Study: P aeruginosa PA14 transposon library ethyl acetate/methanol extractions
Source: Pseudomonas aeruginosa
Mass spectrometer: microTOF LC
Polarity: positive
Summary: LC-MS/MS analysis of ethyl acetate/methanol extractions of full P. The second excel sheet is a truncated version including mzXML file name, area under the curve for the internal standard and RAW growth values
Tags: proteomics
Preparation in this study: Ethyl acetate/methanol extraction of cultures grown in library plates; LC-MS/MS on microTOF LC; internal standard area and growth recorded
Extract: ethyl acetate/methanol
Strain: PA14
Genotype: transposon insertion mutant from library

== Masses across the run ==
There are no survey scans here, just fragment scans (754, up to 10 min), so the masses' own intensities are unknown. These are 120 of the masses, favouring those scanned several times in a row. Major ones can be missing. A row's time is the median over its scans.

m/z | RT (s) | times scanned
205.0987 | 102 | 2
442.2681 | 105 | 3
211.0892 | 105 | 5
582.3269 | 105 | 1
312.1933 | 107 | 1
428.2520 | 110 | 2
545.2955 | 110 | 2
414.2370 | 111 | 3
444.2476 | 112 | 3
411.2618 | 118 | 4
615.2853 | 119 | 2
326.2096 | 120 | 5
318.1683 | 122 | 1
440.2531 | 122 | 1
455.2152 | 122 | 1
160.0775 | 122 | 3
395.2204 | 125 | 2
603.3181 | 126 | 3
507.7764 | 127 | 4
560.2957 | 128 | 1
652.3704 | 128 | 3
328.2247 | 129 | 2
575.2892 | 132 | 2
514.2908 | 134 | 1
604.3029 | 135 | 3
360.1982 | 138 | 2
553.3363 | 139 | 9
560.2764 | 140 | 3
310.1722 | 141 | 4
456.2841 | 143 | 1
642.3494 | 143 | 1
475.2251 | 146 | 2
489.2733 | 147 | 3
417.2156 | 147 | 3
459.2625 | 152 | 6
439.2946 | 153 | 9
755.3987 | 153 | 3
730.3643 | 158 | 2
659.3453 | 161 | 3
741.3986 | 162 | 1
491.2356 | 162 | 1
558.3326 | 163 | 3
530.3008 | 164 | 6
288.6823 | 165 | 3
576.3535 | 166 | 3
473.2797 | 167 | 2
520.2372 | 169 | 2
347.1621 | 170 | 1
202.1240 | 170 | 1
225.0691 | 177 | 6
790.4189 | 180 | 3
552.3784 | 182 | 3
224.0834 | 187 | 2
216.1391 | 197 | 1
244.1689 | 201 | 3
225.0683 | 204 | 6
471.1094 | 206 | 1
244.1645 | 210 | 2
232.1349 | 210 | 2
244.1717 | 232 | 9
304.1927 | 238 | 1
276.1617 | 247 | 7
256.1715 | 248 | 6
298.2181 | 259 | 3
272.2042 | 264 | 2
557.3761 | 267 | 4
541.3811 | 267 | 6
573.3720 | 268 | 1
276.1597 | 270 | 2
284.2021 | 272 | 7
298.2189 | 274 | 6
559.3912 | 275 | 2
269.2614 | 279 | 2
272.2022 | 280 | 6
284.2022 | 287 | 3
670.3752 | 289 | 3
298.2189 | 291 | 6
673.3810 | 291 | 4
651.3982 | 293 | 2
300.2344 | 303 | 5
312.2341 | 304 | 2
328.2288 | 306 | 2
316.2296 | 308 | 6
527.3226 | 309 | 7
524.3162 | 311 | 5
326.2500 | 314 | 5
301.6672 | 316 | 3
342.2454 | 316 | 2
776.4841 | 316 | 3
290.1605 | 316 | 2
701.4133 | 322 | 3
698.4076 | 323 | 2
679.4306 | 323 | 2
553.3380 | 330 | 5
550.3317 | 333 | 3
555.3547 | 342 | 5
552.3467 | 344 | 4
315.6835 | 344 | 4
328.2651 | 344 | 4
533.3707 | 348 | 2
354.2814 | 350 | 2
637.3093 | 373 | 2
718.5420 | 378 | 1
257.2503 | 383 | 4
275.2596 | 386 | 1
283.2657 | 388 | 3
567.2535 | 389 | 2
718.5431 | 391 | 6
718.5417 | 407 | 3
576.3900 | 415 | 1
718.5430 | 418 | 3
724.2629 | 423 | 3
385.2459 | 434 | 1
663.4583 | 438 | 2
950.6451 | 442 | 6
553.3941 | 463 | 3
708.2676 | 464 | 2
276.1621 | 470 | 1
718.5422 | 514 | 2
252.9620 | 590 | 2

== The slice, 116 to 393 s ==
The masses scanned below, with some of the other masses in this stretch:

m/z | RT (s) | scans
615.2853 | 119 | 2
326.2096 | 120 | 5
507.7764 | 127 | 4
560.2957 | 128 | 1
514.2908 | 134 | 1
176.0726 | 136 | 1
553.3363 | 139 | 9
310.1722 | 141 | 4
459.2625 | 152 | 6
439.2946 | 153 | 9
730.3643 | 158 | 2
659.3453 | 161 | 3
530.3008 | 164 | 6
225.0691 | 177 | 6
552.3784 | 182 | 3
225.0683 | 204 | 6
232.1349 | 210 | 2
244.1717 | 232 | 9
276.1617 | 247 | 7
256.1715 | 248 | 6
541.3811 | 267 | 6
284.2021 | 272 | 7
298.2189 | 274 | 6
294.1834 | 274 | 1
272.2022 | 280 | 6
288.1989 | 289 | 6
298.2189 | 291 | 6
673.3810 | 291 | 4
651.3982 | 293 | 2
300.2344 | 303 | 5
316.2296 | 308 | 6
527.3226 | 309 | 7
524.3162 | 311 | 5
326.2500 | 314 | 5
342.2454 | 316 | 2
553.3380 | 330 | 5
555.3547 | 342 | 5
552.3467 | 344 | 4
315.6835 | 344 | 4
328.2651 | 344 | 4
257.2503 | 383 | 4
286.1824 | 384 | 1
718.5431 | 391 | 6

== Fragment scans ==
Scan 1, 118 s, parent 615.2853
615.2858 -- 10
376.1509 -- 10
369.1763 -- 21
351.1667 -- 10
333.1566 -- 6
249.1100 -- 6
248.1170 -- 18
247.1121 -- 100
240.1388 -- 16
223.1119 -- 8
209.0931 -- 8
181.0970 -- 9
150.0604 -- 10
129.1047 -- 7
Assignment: Ion C26H43N6O9S+, likely [M+H]+ of C26H42N6O9S; structure open.
Fragment ions: 615.2858 C26H43N6O9S+ (precursor); 181.0970 C9H13N2O2+
Structure candidates for C26H42N6O9S [M+H]+, most likely first: 21% CSCCC(NC(=O)C1CCCN1C(=O)C(CCC(=O)O)NC(=O)C(CCCCN)NC(=O)C1CCC(=O)N1)C(=O)O (in silico); 79% something else

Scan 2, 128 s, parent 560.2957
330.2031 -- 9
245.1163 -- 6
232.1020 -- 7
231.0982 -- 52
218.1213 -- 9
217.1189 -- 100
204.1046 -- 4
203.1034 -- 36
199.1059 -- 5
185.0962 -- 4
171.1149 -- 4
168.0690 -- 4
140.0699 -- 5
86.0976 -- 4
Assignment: Ion C24H42N5O10+, likely [M+H]+ of C24H41N5O10; structure open.
Fragment ions: 245.1163 C15H17O3+; 231.0982 C9H15N2O5+; 217.1189 C9H17N2O4+; 203.1034 C8H15N2O4+; 185.0962 C13H13O+; 140.0699 C7H10NO2+
Structure candidates for C24H41N5O10 [M+H]+, most likely first: 12% CCC(C)C(NC(=O)C(CCC(=O)O)NC(=O)C(N)C(C)O)C(=O)N1CCCC1C(=O)NC(C(=O)O)C(C)O (in silico); 7% CC(C)CC(NC(=O)C(CCC(=O)O)NC(=O)C(N)C(C)O)C(=O)N1CCCC1C(=O)NC(C(=O)O)C(C)O (in silico); 81% something else

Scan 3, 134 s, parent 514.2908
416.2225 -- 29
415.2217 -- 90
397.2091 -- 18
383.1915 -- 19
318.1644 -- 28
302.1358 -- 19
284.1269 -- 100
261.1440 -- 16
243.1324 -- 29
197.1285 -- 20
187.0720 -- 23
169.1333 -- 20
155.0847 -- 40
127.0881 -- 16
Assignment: Ion C23H40N5O8+, likely [M+H]+ of C23H39N5O8; structure open.
Fragment ions: 397.2091 C18H29N4O6+ loss of C5H11NO2; 383.1915 C17H27N4O6+ loss of C6H13NO2; 302.1358 C12H20N3O6+; 284.1269 C12H18N3O5+; 261.1440 C11H21N2O5+; 197.1285 C10H17N2O2+; 187.0720 C7H11N2O4+; 169.1333 C9H17N2O+; 155.0847 C12H11+; 127.0881 C6H11N2O+

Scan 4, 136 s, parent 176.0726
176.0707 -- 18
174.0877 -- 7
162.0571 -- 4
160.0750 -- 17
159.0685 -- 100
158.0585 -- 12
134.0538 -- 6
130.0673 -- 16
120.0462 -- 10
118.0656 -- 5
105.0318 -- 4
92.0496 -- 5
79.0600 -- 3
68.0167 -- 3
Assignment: Ion C10H10NO2+, likely [M+H]+ of C10H9NO2; structure open.
Fragment ions: 176.0707 C10H10NO2+ (precursor); 158.0585 C10H8NO+ loss of H2O; 120.0462 C7H6NO+ loss of C3H4O; 118.0656 C8H8N+ loss of C2H2O2; 92.0496 C6H6N+ loss of C4H4O2
Structure candidates for C10H9NO2 [M+H]+, most likely first: 18% Cc1cc(O)c2ccccc2[n+]1[O-] (in silico); 82% something else

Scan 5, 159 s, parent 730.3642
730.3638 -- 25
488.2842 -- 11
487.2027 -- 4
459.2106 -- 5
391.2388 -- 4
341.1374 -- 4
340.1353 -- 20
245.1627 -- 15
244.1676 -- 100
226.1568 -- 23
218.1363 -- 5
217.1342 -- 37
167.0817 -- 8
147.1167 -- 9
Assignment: Ion C35H52N7O8S+, likely [M+H]+ of C35H51N7O8S; structure open. Class: Polypeptides.
Fragment ions: 730.3638 C35H52N7O8S+ (precursor); 217.1342 C13H17N2O+; 167.0817 C8H11N2O2+; 147.1167 C11H15+
Structure candidates for C35H51N7O8S [M+H]+, most likely first: 22% CSCCC(NC(=O)C1CCC(=O)N1)C(=O)N1CCCC1C(=O)NC(Cc1ccccc1)C(=O)N1CCCC1C(=O)NC(CCCCN)C(=O)O (in silico); 78% something else

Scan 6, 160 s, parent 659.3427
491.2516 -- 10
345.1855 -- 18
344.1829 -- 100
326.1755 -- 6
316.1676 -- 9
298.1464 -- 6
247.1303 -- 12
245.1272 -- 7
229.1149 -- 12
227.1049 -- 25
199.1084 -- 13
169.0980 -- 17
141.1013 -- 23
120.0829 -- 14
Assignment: Ion C32H47N6O9+, likely [M+H]+ of C32H46N6O9; structure open.
Fragment ions: 326.1755 C20H24NO3+; 229.1149 C5H17N4O6+; 199.1084 C9H15N2O3+; 169.0980 C8H13N2O2+; 141.1013 C7H13N2O+
Structure candidates for C32H46N6O9 [M+H]+, most likely first: 22% CC(N)C(=O)N1CCCC1C(=O)NC(Cc1ccccc1)C(=O)N1CCCC1C(=O)NC(CCC(=O)O)C(=O)NC(C(=O)O)C(C)C (in silico); 78% something else

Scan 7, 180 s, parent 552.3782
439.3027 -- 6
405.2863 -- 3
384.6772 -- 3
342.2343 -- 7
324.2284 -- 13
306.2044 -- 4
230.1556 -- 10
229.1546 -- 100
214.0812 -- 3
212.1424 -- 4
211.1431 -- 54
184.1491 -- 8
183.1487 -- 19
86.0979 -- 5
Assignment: Ion C28H50N5O6+, likely [M+H]+ of C28H49N5O6; structure open.
Fragment ions: 342.2343 C12H32N5O6+; 324.2284 C17H30N3O3+; 229.1546 C11H21N2O3+; 211.1431 C11H19N2O2+; 183.1487 C10H19N2O+; 86.0979 C5H12N+
Structure candidates for C28H49N5O6 [M+H]+, most likely first: 33% CC(C)CC(N)C(=O)N1CCCC1C(=O)NC(CC(C)C)C(=O)N1CCCC1C(=O)NC(CC(C)C)C(=O)O; 10% CCC(C)C(N)C(=O)N1CCCC1C(=O)NC(C(=O)N1CCCC1C(=O)NC(C(=O)O)C(C)CC)C(C)CC (in silico); 57% something else

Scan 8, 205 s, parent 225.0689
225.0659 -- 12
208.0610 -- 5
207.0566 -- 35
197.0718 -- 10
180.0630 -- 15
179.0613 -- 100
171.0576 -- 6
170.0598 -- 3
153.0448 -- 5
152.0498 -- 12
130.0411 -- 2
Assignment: [M+H]+ of C13H8N2O2: phenazine-1-carboxylic acid, O=C(O)c1cccc2nc3ccccc3nc12. Class: Diazanaphthalenes.
Fragment ions: 225.0659 C13H9N2O2+ (precursor); 207.0566 C13H7N2O+ loss of H2O; 197.0718 C12H9N2O+ loss of CO; 179.0613 C12H7N2+ loss of CH2O2; 152.0498 C11H6N+ loss of C2H3NO2
Structure candidates for C13H8N2O2 [M+H]+, most likely first: 100% phenazine-1-carboxylic acid, O=C(O)c1cccc2nc3ccccc3nc12; 0% something else

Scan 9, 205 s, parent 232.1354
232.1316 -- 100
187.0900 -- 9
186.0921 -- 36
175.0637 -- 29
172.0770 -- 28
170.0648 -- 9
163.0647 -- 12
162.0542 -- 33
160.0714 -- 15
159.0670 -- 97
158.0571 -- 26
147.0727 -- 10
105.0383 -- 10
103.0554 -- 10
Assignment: Ion C14H18NO2+, likely [M+H]+ of C14H17NO2; structure open.
Fragment ions: 232.1316 C14H18NO2+ (precursor); 186.0921 C12H12NO+ loss of C2H6O; 172.0770 C11H10NO+ loss of C3H8O; 162.0542 C9H8NO2+ loss of C5H10; 103.0554 C8H7+ loss of C6H11NO2
Structure candidates for C14H17NO2 [M+H]+, most likely first: 50% 1-hydroxy-2-pentylquinolin-4-one, CCCCCc1cc(=O)c2ccccc2n1O; 50% something else

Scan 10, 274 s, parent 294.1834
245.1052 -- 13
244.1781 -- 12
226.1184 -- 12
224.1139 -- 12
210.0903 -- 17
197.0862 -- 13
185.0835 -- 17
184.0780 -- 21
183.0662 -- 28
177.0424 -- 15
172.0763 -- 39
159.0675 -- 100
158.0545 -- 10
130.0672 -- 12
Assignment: Ion C18H25NNaO+, likely [M+Na]+ of C18H25NO; structure open. This ion alone may not settle the call.
Fragment ions: 226.1184 C13H17NNaO+ loss of C5H8; 210.0903 C12H13NNaO+ loss of C6H12; 172.0763 C11H10NO+ loss of C7H15Na

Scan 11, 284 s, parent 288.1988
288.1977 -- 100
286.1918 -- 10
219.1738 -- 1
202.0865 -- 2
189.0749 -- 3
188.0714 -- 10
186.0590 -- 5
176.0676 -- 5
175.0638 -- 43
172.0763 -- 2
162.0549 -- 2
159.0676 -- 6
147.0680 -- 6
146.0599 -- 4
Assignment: Composition C18H26NO2+; not identified further.
Fragment ions: 202.0865 C12H12NO2+ loss of C6H14; 188.0714 C11H10NO2+ loss of C7H16; 172.0763 C11H10NO+ loss of C7H16O; 162.0549 C9H8NO2+ loss of C9H18; 146.0599 C9H8NO+ loss of C9H18O

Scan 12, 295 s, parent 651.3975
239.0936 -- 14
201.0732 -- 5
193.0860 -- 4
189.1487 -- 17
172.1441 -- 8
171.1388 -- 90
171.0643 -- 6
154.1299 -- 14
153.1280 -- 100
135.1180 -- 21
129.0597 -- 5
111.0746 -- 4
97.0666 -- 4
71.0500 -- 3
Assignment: Composition C32H59O13+; not identified further.
Fragment ions: 239.0936 C12H15O5+; 189.1487 C10H21O3+; 171.1388 C10H19O2+; 171.0643 C8H11O4+; 153.1280 C10H17O+; 135.1180 C10H15+

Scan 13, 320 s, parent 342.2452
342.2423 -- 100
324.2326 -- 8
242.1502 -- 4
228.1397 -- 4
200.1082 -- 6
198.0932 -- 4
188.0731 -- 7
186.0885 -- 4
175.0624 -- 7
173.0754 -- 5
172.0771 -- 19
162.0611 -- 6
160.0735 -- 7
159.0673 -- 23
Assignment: Ion C22H32NO2+, likely [M+H]+ of C22H31NO2; structure open.
Fragment ions: 342.2423 C22H32NO2+ (precursor); 324.2326 C22H30NO+ loss of H2O; 228.1397 C15H18NO+ loss of C7H14O; 200.1082 C13H14NO+ loss of C9H18O; 198.0932 C13H12NO+ loss of C9H20O; 172.0771 C11H10NO+ loss of C11H22O

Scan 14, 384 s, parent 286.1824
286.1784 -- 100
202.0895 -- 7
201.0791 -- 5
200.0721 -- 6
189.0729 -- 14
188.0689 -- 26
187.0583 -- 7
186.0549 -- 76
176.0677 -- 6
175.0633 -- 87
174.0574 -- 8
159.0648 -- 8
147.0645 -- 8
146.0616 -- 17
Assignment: Ion C18H24NO2+, likely [M+H]+ of C18H23NO2; structure open. Class: Quinolines and derivatives.
Fragment ions: 286.1784 C18H24NO2+ (precursor); 200.0721 C12H10NO2+ loss of C6H14; 188.0689 C11H10NO2+ loss of C7H14; 186.0549 C11H8NO2+ loss of C7H16; 146.0616 C9H8NO+ loss of C9H16O

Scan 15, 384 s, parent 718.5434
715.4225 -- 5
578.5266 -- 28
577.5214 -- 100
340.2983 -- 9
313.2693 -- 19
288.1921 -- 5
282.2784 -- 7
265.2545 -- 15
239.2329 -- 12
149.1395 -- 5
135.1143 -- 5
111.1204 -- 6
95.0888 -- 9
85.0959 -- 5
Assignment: Composition C39H77NO8P+; not identified further.
Fragment ions: 577.5214 C37H69O4+ loss of C2H8NO4P; 340.2983 C24H38N+; 282.2784 C18H36NO+; 265.2545 C18H33O+

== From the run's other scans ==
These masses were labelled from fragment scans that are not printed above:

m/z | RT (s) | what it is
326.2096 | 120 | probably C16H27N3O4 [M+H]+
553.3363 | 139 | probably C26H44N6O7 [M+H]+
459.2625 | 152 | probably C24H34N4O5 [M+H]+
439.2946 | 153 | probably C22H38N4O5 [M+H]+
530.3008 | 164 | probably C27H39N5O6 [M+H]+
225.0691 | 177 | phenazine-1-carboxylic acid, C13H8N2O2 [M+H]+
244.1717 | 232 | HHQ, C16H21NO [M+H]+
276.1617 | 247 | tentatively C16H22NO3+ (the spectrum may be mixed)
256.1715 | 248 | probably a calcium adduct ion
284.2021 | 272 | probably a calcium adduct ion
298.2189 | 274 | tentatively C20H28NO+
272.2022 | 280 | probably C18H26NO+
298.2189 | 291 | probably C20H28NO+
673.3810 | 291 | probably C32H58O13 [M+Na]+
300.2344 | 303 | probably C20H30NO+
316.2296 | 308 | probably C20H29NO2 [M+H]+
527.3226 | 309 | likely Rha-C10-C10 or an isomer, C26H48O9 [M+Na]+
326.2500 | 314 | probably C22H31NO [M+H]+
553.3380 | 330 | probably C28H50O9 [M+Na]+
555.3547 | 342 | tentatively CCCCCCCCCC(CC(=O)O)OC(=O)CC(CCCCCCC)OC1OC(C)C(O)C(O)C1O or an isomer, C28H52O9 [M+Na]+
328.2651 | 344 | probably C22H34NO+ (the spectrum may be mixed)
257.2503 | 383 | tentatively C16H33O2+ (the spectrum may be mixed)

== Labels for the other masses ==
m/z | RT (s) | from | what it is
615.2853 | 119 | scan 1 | probably C26H42N6O9S [M+H]+
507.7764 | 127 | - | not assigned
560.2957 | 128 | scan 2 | probably C24H41N5O10 [M+H]+
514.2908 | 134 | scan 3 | probably C23H39N5O8 [M+H]+
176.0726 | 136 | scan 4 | probably C10H9NO2 [M+H]+
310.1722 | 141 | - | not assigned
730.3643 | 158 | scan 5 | probably C35H51N7O8S [M+H]+
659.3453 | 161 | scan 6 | probably C32H46N6O9 [M+H]+
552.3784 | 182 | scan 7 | probably C28H49N5O6 [M+H]+
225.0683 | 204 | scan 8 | phenazine-1-carboxylic acid, C13H8N2O2 [M+H]+
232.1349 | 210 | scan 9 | probably C14H17NO2 [M+H]+
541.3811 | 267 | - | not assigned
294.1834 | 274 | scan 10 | probably C18H25NO [M+Na]+
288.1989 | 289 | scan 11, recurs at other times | C18H26NO2+ (perhaps background, or a peak's tail)
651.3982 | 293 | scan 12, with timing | probably [M+H]+ of the molecule that gives 673.3810 (C32H58O13)
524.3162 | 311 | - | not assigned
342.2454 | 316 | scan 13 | probably C22H31NO2 [M+H]+
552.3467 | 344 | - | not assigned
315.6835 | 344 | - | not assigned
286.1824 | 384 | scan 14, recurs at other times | probably C18H23NO2 [M+H]+ (perhaps background, or a peak's tail)
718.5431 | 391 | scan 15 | C39H77NO8P+

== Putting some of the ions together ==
- At 291 s, 2 masses probably come from one molecule, C32H58O13: 673.3810 [M+Na]+ and 651.3982 [M+H]+.